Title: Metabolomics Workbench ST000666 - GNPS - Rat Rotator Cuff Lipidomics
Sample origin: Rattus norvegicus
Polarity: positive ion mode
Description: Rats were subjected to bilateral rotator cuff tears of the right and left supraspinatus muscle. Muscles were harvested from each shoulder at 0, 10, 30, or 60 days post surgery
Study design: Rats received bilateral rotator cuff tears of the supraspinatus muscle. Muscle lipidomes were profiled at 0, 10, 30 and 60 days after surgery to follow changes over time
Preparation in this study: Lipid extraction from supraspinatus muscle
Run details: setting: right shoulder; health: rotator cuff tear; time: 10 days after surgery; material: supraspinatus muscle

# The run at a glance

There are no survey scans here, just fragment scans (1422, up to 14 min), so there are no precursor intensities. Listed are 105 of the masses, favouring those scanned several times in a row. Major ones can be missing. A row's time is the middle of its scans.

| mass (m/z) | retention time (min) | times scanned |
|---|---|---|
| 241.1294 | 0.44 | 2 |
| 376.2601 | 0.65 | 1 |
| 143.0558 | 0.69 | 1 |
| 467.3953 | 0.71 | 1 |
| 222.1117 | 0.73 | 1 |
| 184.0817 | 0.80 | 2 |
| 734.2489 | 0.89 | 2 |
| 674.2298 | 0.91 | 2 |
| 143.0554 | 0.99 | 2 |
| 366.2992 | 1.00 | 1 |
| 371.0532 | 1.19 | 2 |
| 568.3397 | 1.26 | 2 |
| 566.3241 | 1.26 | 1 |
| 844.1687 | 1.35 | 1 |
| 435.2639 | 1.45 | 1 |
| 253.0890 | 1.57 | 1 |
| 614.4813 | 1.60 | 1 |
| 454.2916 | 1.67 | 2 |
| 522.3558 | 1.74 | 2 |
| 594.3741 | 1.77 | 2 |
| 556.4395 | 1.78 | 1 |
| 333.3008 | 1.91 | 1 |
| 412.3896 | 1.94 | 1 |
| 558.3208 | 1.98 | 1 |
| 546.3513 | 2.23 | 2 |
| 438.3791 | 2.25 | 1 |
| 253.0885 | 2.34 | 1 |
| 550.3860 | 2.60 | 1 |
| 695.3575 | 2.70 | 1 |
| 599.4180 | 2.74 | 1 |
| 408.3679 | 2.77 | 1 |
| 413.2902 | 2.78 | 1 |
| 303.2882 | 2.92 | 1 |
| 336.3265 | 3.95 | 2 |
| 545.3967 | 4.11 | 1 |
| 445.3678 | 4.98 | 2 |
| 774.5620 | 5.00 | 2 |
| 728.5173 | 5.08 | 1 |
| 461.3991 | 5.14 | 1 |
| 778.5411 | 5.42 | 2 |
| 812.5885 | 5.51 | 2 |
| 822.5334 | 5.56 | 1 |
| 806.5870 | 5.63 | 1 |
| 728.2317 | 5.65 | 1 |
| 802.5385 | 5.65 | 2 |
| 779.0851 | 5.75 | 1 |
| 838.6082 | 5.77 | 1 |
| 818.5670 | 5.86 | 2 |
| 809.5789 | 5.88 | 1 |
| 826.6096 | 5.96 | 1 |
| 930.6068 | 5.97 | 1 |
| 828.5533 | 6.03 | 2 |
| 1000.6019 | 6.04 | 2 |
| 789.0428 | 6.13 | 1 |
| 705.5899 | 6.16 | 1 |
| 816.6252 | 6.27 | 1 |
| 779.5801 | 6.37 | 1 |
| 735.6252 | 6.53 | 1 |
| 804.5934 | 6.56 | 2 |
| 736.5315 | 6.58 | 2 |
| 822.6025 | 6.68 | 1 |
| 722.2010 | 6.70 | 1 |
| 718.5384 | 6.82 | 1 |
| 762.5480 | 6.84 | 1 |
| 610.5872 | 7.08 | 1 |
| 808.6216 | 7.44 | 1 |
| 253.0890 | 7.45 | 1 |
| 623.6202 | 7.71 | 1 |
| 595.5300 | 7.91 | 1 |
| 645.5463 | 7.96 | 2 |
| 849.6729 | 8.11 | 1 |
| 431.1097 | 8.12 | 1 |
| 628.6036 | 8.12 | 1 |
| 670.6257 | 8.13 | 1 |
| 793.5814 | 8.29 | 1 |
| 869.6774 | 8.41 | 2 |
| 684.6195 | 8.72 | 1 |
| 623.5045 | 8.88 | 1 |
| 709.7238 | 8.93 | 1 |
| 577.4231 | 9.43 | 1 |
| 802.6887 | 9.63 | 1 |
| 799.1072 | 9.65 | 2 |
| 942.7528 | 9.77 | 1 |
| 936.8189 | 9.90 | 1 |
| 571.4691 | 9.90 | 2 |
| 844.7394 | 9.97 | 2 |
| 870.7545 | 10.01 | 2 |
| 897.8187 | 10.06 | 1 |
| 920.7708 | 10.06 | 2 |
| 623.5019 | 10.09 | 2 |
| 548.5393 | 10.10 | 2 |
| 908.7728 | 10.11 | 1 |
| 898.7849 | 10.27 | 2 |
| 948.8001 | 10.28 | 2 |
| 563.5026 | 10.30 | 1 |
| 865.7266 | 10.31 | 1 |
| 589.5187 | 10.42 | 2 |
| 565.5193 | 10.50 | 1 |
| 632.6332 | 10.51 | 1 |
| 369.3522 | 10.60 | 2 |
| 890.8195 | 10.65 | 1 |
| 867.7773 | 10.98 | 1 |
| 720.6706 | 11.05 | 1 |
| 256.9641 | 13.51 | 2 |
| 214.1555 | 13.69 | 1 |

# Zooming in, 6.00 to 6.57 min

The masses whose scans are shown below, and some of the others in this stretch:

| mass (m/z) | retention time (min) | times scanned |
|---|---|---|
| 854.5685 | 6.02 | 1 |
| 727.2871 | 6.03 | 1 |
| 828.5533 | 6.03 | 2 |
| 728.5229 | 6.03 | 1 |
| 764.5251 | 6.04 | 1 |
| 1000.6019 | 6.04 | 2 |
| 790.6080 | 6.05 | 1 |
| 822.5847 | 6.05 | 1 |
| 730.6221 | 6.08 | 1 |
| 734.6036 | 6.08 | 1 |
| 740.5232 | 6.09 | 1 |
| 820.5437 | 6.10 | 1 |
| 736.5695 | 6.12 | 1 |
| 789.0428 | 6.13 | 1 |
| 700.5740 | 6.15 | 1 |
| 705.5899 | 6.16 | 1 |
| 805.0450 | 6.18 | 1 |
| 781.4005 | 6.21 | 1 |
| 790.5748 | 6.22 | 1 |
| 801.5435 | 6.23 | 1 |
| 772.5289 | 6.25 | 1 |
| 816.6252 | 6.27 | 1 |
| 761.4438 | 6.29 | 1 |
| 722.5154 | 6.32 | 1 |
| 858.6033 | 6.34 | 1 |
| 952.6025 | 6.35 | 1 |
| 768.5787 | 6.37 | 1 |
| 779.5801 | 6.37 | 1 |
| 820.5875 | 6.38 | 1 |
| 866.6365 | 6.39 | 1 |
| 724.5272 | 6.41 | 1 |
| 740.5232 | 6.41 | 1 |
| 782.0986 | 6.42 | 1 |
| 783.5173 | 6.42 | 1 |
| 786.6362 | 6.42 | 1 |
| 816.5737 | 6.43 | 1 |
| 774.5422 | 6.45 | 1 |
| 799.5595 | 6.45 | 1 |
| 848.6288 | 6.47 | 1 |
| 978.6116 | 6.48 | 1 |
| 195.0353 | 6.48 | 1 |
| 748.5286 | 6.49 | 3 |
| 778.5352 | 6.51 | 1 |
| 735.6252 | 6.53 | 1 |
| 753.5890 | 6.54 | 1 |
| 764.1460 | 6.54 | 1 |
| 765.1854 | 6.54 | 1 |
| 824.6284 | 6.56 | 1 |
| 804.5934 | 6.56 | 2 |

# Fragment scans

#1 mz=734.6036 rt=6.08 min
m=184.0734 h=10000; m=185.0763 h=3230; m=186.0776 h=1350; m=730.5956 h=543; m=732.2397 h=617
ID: [M+H]+ of PC O-33:0, C41H84NO7P (rule-based lipid annotation). Only the total of carbons and double bonds is known.
Annotated peaks: 184.0734 C5H15NO4P+

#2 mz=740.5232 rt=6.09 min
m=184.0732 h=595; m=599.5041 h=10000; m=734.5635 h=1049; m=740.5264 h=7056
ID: The ion is C41H75NO8P+. Confidence 0.99. Class: Glycerophospholipids.
Annotated peaks: 184.0732 C5H15NO4P+; 599.5041 C39H67O4+; 740.5264 C41H75NO8P+ (precursor)

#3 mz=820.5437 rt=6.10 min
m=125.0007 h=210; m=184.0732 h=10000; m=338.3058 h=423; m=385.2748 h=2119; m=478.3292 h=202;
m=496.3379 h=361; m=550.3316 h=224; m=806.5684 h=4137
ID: Tentatively the lipid PC 38:7;O (C46H78NO9P, [M+H]+). Confidence 0.64.
Annotated peaks: 184.0732 C5H15NO4P+; 338.3058 C21H40NO2+; 385.2748 C25H37O3+

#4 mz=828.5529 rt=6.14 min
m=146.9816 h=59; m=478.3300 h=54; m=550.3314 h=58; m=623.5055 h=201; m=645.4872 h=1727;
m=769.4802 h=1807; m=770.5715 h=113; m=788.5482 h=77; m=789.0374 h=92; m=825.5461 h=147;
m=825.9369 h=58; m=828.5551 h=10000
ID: C46H80NNaO8P+; most likely C46H80NO8P as [M+Na]+. No structure assigned. Confidence 0.92. Class: Glycerophospholipids.
Annotated peaks: 769.4802 C43H71NaO8P+; 828.5551 C46H80NNaO8P+ (precursor)

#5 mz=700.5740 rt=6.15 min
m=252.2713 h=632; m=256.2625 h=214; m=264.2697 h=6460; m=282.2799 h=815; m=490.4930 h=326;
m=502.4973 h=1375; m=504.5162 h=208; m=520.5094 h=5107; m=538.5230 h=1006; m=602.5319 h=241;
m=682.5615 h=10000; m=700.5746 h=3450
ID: The fragments point to hexosylceramide: HexCer 18:1;O2/16:0, C40H77NO8, [M+H]+. Double-bond positions are not determined.
Annotated peaks: 264.2697 C18H34N+; 282.2799 C18H36NO+; 502.4973 C34H64NO+; 520.5094 C34H66NO2+; 538.5230 C34H68NO3+; 682.5615 C40H76NO7+; 700.5746 C40H78NO8+ (precursor)

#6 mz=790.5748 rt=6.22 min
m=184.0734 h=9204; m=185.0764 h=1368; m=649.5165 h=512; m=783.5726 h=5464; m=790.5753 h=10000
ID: Lipid: PC O-38:7 (C46H80NO7P, [M+H]+).
Annotated peaks: 184.0734 C5H15NO4P+; 790.5753 C46H81NO7P+ (precursor)

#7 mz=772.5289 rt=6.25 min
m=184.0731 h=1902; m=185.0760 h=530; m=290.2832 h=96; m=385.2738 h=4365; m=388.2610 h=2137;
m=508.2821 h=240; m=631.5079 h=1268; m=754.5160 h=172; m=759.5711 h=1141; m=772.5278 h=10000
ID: The ion is C45H75NO7P+. Confidence 1.00. Class: Glycerophospholipids.
Annotated peaks: 184.0731 C5H15NO4P+; 388.2610 C20H39NO4P+; 508.2821 C27H43NO6P+; 631.5079 C43H67O3+; 772.5278 C45H75NO7P+ (precursor)

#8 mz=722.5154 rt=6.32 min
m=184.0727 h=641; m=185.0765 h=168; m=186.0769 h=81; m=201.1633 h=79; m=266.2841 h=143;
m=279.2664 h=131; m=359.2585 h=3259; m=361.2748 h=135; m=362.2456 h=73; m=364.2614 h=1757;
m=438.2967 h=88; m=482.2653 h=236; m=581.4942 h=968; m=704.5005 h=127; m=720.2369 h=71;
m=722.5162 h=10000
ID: The ion is C41H73NO7P+. Confidence 1.00. Class: Glycerophospholipids.
Annotated peaks: 184.0727 C5H15NO4P+; 266.2841 C18H36N+; 359.2585 C23H35O3+; 361.2748 C23H37O3+; 482.2653 C25H41NO6P+; 581.4942 C39H65O3+; 722.5162 C41H73NO7P+ (precursor)

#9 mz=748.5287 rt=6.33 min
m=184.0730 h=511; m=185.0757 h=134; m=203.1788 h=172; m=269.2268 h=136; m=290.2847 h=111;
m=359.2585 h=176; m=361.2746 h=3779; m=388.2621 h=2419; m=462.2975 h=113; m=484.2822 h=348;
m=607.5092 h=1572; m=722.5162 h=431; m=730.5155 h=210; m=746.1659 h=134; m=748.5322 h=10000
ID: The ion is C43H75NO7P+. Confidence 1.00. Class: Glycerophospholipids.
Annotated peaks: 184.0730 C5H15NO4P+; 203.1788 C15H23+; 359.2585 C23H35O3+; 361.2746 C23H37O3+; 484.2822 C25H43NO6P+; 607.5092 C41H67O3+; 722.5162 C41H73NO7P+; 730.5155 C43H73NO6P+; 748.5322 C43H75NO7P+ (precursor)

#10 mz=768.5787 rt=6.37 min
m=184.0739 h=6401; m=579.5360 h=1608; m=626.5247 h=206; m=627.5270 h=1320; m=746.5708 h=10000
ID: Ion formula probably C40H83NO10P+.

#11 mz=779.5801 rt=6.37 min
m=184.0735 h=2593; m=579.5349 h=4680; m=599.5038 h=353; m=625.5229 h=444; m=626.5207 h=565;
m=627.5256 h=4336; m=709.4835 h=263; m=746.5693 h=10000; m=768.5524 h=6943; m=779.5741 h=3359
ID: Ion formula probably C45H81NO7P+. What was isolated is the M+1 isotope of that ion.

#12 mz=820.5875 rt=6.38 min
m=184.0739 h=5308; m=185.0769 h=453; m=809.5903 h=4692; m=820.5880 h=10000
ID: Ion formula probably C47H83NO8P+. Confidence 0.51. Class: Glycerophospholipids.
Annotated peaks: 184.0739 C5H15NO4P+; 820.5880 C47H83NO8P+ (precursor)

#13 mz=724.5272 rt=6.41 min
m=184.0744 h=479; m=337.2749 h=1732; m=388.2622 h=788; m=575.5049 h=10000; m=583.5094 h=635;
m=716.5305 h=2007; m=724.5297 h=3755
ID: Ion formula probably C41H75NO7P+. Confidence 0.81. Class: Glycerophospholipids.
Annotated peaks: 184.0744 C5H15NO4P+; 337.2749 C21H37O3+; 575.5049 C37H67O4+; 583.5094 C39H67O3+; 724.5297 C41H75NO7P+ (precursor)

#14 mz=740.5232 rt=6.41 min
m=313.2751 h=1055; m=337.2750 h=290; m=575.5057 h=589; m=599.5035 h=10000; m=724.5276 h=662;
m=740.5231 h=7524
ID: Lipid: PE 36:4 (C41H74NO8P, [M+H]+).
Annotated peaks: 313.2751 C19H37O3+; 575.5057 C37H67O4+; 599.5035 C39H67O4+; 740.5231 C41H75NO8P+ (precursor)

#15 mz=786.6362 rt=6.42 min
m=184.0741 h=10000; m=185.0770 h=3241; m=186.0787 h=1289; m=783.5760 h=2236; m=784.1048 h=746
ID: The ion is best explained as C45H89NO7P+.
Annotated peaks: 184.0741 C5H15NO4P+

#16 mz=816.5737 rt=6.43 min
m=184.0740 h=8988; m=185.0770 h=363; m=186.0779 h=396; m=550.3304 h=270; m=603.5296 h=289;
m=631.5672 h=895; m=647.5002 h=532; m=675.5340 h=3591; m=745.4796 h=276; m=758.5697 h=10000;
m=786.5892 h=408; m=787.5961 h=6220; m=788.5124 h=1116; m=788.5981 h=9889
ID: Ion formula probably C44H83NO10P+. Confidence 0.56. Class: Glycerophospholipids.
Annotated peaks: 184.0740 C5H15NO4P+; 631.5672 C41H75O4+; 675.5340 C38H76O7P+; 758.5697 C42H81NO8P+

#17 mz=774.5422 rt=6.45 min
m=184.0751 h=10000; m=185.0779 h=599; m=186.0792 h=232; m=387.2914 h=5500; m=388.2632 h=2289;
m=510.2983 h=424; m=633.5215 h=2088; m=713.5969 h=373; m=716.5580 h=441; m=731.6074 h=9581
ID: Ion formula probably C45H77NO7P+. Confidence 0.82. Class: Glycerophospholipids.
Annotated peaks: 184.0751 C12H10NO+; 387.2914 C25H39O3+; 510.2983 C27H45NO6P+

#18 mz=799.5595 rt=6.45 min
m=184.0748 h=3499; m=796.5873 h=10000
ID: Ion formula probably C43H80N2O9P+. Some main peaks are unassigned, so the spectrum may be mixed.

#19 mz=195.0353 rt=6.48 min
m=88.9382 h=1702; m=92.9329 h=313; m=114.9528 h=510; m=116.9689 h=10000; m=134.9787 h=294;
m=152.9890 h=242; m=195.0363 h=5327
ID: Likely inorganic or metal-containing ion. Confidence 0.80.

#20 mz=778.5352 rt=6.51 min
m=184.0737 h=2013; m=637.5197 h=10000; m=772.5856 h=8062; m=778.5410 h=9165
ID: The ion is C44H77NO8P+. Confidence 0.99. Class: Glycerophospholipids.
Annotated peaks: 184.0737 C5H15NO4P+; 637.5197 C42H69O4+; 778.5410 C44H77NO8P+ (precursor)

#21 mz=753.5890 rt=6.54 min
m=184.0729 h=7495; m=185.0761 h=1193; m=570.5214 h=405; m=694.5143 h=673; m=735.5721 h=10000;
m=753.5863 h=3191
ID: Ion formula probably C43H82N2O6P+.

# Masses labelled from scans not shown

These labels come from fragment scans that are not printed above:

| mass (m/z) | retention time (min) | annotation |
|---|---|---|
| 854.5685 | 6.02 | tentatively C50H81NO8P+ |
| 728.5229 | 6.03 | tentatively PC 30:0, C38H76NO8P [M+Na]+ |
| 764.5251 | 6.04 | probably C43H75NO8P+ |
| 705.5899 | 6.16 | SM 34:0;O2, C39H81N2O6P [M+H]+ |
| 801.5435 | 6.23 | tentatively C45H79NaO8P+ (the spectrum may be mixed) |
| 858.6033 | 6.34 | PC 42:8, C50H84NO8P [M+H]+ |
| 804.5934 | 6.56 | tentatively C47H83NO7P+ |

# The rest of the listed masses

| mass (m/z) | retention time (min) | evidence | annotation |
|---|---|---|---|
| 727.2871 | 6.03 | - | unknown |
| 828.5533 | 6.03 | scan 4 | probably C46H80NO8P [M+Na]+ |
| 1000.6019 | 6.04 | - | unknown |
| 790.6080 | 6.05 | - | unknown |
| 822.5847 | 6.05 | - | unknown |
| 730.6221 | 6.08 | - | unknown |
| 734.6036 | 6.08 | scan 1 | PC O-33:0, C41H84NO7P [M+H]+ |
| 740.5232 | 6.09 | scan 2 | C41H75NO8P+ |
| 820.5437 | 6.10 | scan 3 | tentatively PC 38:7;O, C46H78NO9P [M+H]+ |
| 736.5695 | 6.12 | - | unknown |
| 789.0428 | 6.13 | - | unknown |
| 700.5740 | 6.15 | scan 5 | HexCer 18:1;O2/16:0, C40H77NO8 [M+H]+ |
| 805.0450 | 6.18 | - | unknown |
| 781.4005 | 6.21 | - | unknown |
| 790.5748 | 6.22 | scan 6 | PC O-38:7, C46H80NO7P [M+H]+ |
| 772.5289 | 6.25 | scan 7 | C45H75NO7P+ |
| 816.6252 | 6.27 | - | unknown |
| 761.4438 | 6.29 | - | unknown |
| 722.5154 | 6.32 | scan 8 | C41H73NO7P+ |
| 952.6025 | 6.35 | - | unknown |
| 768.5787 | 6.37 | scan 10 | tentatively C40H83NO10P+ |
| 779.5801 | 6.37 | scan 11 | perhaps an isotope peak of C45H81NO7P+ |
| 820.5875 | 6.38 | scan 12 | tentatively C47H83NO8P+ |
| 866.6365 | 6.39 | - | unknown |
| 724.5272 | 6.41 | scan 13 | tentatively C41H75NO7P+ |
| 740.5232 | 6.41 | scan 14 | PE 36:4, C41H74NO8P [M+H]+ |
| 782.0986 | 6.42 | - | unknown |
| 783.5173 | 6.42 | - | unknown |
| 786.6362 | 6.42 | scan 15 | C45H89NO7P+ |
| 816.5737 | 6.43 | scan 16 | tentatively C44H83NO10P+ |
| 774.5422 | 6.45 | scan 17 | tentatively C45H77NO7P+ |
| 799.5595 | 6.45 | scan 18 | tentatively C43H80N2O9P+ (the spectrum may be mixed) |
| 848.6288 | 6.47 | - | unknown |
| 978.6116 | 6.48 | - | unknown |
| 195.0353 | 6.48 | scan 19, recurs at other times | probably an inorganic or metal-containing ion (perhaps background, or a peak's tail) |
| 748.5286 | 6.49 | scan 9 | C43H75NO7P+ |
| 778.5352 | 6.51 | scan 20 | C44H77NO8P+ |
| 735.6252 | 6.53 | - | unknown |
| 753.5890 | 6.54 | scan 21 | tentatively C43H82N2O6P+ |
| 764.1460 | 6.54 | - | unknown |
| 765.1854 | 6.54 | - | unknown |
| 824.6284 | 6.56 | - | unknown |